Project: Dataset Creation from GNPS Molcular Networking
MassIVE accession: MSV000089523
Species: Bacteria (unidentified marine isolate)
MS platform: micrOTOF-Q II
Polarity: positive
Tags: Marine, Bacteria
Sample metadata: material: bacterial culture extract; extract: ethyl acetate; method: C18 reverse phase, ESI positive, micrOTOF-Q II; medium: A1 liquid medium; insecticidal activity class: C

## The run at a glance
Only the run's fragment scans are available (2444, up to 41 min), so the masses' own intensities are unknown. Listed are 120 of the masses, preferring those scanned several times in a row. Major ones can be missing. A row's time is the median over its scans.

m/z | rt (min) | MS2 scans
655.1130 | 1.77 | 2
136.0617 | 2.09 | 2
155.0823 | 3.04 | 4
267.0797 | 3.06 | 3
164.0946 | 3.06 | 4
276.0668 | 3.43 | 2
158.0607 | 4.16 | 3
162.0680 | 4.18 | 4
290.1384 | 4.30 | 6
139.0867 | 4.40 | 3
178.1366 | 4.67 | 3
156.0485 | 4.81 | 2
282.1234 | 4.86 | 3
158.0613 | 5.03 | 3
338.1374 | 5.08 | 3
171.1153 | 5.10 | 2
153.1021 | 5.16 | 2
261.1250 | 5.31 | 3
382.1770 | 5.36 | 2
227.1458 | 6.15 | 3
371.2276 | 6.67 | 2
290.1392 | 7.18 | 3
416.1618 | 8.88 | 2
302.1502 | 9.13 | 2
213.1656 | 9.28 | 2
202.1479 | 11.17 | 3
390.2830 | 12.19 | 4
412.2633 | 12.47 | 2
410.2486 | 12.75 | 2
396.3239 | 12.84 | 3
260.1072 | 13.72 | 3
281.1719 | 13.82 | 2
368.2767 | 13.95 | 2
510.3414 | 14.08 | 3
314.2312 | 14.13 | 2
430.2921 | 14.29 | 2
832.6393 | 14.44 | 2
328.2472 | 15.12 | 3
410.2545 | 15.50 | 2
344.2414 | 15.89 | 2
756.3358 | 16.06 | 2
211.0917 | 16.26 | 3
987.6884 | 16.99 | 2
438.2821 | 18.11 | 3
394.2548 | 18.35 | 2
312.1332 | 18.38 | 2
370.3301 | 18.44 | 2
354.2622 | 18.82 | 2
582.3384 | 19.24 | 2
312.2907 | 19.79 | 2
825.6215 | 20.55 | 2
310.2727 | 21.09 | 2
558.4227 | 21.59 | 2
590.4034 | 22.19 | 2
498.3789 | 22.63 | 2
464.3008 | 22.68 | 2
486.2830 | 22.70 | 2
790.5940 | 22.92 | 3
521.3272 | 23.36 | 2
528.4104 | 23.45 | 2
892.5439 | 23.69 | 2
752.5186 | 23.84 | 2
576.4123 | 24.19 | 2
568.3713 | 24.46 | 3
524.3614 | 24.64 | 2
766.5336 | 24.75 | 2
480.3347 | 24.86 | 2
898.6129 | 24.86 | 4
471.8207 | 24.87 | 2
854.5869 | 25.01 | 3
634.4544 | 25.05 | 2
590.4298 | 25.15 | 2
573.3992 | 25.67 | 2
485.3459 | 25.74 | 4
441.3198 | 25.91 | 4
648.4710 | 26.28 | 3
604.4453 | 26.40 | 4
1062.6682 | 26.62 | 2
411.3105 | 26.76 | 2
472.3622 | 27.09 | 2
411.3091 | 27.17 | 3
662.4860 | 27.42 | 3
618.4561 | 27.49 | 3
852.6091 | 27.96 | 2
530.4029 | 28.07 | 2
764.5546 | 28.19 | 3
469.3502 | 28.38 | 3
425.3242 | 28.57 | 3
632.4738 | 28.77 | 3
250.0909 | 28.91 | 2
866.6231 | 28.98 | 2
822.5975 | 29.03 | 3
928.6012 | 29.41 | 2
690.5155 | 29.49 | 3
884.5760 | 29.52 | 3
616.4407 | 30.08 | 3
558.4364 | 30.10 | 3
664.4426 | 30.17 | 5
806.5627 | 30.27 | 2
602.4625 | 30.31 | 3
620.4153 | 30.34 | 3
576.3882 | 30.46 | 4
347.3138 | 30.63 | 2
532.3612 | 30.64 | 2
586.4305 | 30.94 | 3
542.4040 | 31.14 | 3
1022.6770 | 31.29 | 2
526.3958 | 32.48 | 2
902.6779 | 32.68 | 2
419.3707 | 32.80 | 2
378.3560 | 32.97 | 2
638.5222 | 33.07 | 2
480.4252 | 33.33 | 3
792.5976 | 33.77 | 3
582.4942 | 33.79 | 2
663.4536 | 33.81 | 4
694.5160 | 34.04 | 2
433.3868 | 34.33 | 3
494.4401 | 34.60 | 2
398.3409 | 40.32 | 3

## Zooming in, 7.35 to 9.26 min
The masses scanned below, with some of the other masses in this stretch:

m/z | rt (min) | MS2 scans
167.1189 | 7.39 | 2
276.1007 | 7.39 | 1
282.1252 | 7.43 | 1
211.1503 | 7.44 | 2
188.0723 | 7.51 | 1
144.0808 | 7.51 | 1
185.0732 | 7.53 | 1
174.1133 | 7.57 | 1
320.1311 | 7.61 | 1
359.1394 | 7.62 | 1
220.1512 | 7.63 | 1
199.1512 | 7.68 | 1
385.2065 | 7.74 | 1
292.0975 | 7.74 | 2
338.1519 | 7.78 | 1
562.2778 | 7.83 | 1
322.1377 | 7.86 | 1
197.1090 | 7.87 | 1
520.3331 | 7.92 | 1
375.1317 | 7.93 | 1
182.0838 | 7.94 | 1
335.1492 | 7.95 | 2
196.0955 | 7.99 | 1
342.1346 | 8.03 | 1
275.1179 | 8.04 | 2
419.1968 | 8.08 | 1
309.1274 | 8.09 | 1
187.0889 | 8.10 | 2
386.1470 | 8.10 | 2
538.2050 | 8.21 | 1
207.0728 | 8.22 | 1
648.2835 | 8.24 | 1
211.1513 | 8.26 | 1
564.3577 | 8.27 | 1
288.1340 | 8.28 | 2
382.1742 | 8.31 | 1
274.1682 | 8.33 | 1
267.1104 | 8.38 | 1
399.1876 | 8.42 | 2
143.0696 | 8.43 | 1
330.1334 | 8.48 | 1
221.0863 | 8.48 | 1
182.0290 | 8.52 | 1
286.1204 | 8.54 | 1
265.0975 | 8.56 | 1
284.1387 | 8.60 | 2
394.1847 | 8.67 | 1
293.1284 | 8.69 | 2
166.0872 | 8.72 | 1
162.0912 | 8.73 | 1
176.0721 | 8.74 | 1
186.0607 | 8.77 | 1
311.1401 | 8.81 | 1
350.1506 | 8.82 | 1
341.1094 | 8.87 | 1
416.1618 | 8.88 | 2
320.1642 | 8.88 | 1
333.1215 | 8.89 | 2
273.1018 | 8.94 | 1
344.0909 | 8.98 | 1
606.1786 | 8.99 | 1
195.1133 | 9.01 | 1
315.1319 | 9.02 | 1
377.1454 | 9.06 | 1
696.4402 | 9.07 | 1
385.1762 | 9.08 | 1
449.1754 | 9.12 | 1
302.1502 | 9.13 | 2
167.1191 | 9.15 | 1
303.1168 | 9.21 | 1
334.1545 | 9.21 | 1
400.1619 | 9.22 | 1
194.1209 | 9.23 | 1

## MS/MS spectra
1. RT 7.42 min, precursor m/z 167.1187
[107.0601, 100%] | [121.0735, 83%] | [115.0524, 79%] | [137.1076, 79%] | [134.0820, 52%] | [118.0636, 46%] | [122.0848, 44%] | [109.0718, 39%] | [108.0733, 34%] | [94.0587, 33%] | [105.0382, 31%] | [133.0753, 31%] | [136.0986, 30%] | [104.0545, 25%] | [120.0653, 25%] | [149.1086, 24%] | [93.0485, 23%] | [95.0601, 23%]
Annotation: Assigned ions: 137.1076 C8H13N2+, 118.0636 C8H8N+, 107.0601 C6H7N2+. Tentative composition C9H15N2O+. Much of the strong signal is not assigned to this ion.

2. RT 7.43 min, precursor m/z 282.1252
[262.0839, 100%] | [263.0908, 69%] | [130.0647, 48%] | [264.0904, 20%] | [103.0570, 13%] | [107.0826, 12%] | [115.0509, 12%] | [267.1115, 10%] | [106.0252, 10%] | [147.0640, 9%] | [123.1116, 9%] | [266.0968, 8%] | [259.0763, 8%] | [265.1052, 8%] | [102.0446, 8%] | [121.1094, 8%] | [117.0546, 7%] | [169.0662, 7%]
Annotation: Tentative composition C16H16N3O2+. Another ion of the same compound would help confirm this. Much of the strong signal is not assigned to this ion.

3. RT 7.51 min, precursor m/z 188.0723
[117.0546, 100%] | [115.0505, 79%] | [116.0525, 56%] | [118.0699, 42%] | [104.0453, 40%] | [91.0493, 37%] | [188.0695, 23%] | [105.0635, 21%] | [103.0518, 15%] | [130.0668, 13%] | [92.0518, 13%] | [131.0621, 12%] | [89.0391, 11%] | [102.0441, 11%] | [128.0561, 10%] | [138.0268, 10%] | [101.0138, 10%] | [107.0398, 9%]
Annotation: Tentative composition C11H10NO2+. Much of the strong signal is not assigned to this ion.

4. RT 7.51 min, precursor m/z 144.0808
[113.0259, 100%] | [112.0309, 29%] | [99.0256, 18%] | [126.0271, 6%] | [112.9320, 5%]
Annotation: Tentative composition C10H10N+.

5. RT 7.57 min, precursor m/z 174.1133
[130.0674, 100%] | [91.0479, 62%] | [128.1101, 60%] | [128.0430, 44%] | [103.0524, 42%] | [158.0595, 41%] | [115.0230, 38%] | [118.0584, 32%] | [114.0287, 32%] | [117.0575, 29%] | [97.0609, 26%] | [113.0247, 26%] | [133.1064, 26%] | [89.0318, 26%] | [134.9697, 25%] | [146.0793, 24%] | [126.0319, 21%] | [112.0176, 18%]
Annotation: Fragments: 146.0793 C6H12NO3+, 103.0524 C8H7+. Tentative composition C8H16NO3+. Much of the strong signal is not assigned to this ion.

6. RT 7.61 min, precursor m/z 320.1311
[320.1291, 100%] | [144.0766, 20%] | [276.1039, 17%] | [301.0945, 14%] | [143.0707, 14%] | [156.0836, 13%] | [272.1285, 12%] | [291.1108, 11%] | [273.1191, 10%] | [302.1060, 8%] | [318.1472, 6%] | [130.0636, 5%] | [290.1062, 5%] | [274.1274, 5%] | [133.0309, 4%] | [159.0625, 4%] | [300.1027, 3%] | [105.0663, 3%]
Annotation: Mass differences fit CH4S to 272.1285.

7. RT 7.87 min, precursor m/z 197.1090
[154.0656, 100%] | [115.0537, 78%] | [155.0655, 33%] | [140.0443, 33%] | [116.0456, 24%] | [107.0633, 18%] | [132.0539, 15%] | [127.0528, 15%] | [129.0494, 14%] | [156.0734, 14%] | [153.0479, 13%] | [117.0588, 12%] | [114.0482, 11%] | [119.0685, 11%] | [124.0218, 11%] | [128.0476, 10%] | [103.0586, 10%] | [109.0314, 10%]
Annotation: Tentative composition C13H13N2+. This scan alone may not settle the call.

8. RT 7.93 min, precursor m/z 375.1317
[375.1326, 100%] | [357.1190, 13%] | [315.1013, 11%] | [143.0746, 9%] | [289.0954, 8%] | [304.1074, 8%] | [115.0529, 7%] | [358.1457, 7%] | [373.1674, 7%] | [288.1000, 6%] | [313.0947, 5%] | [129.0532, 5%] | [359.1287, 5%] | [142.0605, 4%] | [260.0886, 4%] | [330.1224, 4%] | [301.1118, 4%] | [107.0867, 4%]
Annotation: Ranked ion formulas (unconfirmed): C20H18F3N2O2+, score 0.74. If right, neutral C20H17F3N2O2, [M+H]+. Under C20H18F3N2O2+: assigned ions: 357.1190 C20H16F3N2O+, 315.1013 C19H14F3O+, 313.0947 C18H12F3N2+, 289.0954 C16H12F3N2+, 288.1000 C17H13F3N+, 129.0532 C4H8F3O+. Mass differences fit H2O to 357.1190.

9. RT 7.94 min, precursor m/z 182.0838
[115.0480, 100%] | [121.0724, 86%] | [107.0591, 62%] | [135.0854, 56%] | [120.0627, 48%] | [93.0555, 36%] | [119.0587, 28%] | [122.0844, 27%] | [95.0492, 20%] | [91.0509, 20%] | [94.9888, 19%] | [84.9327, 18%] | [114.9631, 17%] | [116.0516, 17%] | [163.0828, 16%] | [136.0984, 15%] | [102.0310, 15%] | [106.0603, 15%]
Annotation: No confident match or formula.

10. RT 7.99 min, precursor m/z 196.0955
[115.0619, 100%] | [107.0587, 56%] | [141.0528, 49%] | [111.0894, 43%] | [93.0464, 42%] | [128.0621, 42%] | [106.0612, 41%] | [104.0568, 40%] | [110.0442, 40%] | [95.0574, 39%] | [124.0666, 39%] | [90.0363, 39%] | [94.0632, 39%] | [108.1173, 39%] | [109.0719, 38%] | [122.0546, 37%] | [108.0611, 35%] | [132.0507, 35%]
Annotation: Ranked ion formulas (unconfirmed): C10H14NO3+, score 0.13.

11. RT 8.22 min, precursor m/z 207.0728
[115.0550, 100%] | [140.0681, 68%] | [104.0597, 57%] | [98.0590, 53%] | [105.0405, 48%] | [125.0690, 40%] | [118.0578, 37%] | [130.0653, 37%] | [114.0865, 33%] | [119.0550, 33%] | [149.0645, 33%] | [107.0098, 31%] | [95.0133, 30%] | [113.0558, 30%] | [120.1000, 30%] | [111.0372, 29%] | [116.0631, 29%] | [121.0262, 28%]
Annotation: Fragment formulas: 140.0681 C5H9F3N+, 115.0550 C6H8FO+. Formula C8H9F3N2O ([M+H]+), rings plus double bonds: 4. No structure assigned.

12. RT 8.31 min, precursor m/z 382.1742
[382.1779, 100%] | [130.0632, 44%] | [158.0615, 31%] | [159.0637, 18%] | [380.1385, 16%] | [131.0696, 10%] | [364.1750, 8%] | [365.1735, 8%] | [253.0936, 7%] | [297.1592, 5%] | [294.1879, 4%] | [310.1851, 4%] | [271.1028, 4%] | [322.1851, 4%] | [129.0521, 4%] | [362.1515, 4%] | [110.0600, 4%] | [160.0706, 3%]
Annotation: Tentative composition C21H24N3O4+. This scan alone may not settle the call.

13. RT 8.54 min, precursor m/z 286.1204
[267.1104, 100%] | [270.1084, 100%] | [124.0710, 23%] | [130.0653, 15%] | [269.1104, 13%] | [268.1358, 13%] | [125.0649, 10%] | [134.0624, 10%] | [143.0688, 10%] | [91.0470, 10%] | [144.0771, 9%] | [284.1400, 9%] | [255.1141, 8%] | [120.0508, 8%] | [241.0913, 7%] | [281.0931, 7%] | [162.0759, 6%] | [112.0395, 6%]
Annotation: Low-mass fragments fit 112.0395 C5H6NO2+.

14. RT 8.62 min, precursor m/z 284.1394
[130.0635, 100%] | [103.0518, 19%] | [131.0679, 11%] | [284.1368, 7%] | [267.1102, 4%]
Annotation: Assigned product ions: 267.1102 C16H15N2O2+, 130.0635 C9H8N+. The ion is C16H18N3O2+. Likely class: Carboxylic acids and derivatives.

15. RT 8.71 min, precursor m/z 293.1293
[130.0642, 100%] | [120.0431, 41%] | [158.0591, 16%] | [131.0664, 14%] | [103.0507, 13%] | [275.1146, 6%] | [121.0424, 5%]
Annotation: Assigned product ions: 130.0642 C9H8N+, 120.0431 C7H6NO+. C18H17N2O2+; most likely C18H16N2O2 as [M+H]+. No structure assigned.

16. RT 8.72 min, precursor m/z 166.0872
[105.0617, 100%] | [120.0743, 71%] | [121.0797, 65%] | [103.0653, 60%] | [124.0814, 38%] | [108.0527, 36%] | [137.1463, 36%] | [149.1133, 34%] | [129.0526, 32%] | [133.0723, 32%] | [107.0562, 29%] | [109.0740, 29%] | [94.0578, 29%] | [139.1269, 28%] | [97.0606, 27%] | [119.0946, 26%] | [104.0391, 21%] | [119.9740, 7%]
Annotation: Tentative composition C9H12NO2+. This scan alone may not settle the call. Much of the strong signal is not assigned to this ion.

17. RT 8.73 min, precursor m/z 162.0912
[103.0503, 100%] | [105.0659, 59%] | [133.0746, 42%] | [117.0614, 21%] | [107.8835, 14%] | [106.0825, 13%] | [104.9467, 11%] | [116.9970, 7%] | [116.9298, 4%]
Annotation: Tentative composition C10H12NO+. This scan alone may not settle the call. Much of the strong signal is not assigned to this ion.

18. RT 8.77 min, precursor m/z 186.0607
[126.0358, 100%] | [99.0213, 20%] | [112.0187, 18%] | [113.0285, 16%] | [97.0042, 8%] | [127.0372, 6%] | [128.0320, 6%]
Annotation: C8H12NO2S+; most likely C8H11NO2S as [M+H]+. No structure assigned.
Ranked candidates for C8H11NO2S [M+H]+:
- CC(=O)OCCc1scnc1C (49%)
- other (51%)

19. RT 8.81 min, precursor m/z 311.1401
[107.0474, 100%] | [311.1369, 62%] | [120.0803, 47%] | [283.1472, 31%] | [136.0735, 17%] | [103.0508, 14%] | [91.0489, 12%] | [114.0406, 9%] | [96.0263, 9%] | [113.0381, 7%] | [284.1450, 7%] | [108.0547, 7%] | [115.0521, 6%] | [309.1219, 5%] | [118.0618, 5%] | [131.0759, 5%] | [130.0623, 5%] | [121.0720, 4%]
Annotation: Fragment formulas: 136.0735 C8H10NO+, 120.0803 C8H10N+, 107.0474 C7H7O+. [M+H]+ of C18H18N2O3; probably cyclo(L-Tyr-Phe), O=C1NC(Cc2ccc(O)cc2)C(=O)NC1Cc1ccccc1 or a near isomer. Likely class: Carboxylic acids and derivatives.

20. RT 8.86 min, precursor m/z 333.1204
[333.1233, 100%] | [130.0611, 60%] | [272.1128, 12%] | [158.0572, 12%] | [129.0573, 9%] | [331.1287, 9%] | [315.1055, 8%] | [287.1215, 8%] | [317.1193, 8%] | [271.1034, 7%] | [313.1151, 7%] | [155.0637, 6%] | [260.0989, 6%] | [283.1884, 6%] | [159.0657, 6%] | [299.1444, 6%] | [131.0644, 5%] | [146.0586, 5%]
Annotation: Elutes with scan 19, and together they fit one molecule, C18H18N2O3, as [M+H]+ there and [M+Na]+ here. So this ion is probably C18H18N2NaO3+.

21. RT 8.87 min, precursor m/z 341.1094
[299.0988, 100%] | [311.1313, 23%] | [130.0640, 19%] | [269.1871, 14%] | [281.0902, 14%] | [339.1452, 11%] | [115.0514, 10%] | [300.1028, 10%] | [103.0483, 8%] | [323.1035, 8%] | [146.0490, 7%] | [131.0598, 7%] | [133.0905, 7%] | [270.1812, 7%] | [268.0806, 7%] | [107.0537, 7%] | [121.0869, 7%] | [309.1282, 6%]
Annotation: Mass differences fit C2H2O to 299.0988. Low-mass fragments fit 103.0483 C3H7N2O2+.

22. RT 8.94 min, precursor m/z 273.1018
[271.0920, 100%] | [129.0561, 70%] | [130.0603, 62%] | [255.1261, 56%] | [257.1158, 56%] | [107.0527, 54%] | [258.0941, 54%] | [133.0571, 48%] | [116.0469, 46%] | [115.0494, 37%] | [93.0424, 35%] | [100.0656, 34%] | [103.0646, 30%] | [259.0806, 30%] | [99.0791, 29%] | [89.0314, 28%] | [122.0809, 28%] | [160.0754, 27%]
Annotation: Unassigned.

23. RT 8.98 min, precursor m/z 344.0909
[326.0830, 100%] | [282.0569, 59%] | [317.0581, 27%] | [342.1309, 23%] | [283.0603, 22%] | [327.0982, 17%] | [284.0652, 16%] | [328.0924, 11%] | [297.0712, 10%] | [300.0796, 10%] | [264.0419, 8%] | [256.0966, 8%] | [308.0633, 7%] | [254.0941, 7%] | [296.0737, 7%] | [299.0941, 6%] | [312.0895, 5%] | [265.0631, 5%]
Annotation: Ranked ion formulas (unconfirmed): C18H15FNO5+, score 0.12.

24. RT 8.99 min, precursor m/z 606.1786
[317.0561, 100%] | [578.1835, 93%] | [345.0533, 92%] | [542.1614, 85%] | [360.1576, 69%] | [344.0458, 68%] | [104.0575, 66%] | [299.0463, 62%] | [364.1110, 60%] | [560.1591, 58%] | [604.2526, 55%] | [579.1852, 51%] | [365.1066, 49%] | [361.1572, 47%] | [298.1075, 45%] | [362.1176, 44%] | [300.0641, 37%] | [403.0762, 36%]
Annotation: Mass differences fit CO to 578.1835, CH2O2 + H2O to 542.1614.

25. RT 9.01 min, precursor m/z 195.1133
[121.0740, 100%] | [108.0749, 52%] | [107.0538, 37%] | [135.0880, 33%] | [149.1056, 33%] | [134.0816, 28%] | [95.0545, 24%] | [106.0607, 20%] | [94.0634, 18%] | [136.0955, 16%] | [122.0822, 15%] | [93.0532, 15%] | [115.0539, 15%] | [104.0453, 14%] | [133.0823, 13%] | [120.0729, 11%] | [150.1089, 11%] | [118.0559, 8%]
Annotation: Mass differences fit CH2O2 to 149.1056.

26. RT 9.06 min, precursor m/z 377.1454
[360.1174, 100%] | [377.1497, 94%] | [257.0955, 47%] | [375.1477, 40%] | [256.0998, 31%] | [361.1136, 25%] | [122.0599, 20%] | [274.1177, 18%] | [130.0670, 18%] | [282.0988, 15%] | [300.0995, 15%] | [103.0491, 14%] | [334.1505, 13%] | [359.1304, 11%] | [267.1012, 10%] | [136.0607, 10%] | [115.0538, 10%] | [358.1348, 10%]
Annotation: Mass differences fit NH3 to 360.1174, H2O to 359.1304.

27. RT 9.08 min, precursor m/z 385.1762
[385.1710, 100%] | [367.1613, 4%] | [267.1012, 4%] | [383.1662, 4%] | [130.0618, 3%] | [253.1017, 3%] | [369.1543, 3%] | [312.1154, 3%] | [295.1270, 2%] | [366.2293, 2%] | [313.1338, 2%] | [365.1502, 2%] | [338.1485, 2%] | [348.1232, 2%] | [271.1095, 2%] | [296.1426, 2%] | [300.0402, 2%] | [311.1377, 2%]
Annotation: Assigned ions: 367.1613 C21H23N2O4+, 267.1012 C17H15O3+, 253.1017 C20H13+. Tentative composition C21H25N2O5+.

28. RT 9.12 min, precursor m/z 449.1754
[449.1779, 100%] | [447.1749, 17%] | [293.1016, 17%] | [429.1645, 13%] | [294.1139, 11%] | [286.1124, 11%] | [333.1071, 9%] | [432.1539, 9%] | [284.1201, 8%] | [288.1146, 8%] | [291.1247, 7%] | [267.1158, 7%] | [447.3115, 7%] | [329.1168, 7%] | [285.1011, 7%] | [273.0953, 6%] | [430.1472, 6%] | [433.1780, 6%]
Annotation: Mass differences fit HF to 429.1645.

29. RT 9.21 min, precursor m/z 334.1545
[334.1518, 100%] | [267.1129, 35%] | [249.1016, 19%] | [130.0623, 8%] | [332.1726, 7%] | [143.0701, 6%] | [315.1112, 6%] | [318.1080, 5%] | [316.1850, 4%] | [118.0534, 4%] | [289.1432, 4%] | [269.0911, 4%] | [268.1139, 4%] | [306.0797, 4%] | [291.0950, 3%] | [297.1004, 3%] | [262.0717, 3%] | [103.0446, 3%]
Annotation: Ranked ion formulas (unconfirmed): C20H20N3O2+, score 0.31.

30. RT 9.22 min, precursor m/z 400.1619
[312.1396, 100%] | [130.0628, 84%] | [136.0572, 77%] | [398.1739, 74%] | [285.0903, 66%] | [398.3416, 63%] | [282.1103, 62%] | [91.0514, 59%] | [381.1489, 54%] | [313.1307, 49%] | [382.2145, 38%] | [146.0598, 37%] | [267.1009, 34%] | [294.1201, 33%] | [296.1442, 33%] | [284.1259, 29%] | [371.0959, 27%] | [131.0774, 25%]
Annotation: No annotation.

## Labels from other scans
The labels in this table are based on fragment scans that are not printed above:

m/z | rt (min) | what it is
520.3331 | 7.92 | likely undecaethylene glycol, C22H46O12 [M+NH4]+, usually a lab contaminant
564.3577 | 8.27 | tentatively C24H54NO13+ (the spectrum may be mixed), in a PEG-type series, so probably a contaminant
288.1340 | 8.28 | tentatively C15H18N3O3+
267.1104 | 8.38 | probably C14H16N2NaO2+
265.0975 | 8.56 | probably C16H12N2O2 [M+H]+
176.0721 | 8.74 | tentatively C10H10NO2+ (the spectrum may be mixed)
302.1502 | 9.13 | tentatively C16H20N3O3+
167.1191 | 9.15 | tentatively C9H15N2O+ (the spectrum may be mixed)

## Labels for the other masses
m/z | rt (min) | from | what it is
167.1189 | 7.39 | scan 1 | tentatively C9H15N2O+ (the spectrum may be mixed)
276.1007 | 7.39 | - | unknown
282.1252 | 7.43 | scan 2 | tentatively C16H16N3O2+ (the spectrum may be mixed)
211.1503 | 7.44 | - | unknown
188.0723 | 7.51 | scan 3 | tentatively C11H10NO2+ (the spectrum may be mixed)
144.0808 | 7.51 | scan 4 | tentatively C10H10N+
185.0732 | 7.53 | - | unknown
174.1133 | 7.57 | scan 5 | tentatively C8H16NO3+ (the spectrum may be mixed)
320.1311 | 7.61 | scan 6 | unknown
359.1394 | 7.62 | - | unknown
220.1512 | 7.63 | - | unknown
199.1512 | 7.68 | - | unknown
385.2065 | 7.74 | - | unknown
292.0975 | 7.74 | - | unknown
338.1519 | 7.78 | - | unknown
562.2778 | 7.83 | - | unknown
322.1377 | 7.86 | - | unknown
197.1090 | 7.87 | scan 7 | tentatively C13H13N2+
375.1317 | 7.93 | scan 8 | unknown
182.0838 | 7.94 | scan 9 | unknown
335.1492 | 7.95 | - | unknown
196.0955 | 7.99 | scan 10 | unknown
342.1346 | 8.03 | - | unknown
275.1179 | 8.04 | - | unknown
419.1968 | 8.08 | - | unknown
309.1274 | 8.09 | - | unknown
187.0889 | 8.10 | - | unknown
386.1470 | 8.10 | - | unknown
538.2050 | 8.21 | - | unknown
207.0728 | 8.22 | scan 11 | probably C8H9F3N2O [M+H]+
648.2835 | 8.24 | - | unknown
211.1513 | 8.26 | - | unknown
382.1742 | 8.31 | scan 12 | tentatively C21H24N3O4+
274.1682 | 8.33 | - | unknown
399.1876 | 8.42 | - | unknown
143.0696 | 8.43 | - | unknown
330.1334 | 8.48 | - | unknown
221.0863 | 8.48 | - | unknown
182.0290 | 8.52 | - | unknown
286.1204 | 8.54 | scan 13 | unknown
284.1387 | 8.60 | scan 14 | C16H18N3O2+
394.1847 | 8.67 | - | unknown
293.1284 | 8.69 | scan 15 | probably C18H16N2O2 [M+H]+
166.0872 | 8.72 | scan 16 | tentatively C9H12NO2+ (the spectrum may be mixed)
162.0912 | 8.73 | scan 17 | tentatively C10H12NO+ (the spectrum may be mixed)
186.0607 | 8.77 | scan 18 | probably C8H11NO2S [M+H]+
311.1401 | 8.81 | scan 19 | likely cyclo(L-Tyr-Phe) or an isomer, C18H18N2O3 [M+H]+
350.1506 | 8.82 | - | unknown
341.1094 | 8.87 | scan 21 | unknown
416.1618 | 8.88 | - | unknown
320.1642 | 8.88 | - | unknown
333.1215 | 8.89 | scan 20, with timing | probably [M+Na]+ of the molecule that gives 311.1401 (likely cyclo(L-Tyr-Phe) or an isomer)
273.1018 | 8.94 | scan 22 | unknown
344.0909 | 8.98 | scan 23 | unknown
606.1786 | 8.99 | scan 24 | unknown
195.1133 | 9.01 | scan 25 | unknown
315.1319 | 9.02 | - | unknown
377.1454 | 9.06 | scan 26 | unknown
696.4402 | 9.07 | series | probably a PEG-type polymer or detergent, in a series with steps of C2H4O
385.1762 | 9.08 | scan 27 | tentatively C21H25N2O5+
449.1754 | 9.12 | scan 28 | unknown
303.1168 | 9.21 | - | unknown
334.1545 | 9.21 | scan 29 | unknown
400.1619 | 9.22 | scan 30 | unknown
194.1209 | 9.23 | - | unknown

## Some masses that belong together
- At 8.81 min, 2 masses probably come from one molecule, likely cyclo(L-Tyr-Phe) or an isomer (C18H18N2O3): 311.1401 [M+H]+ and 333.1215 [M+Na]+.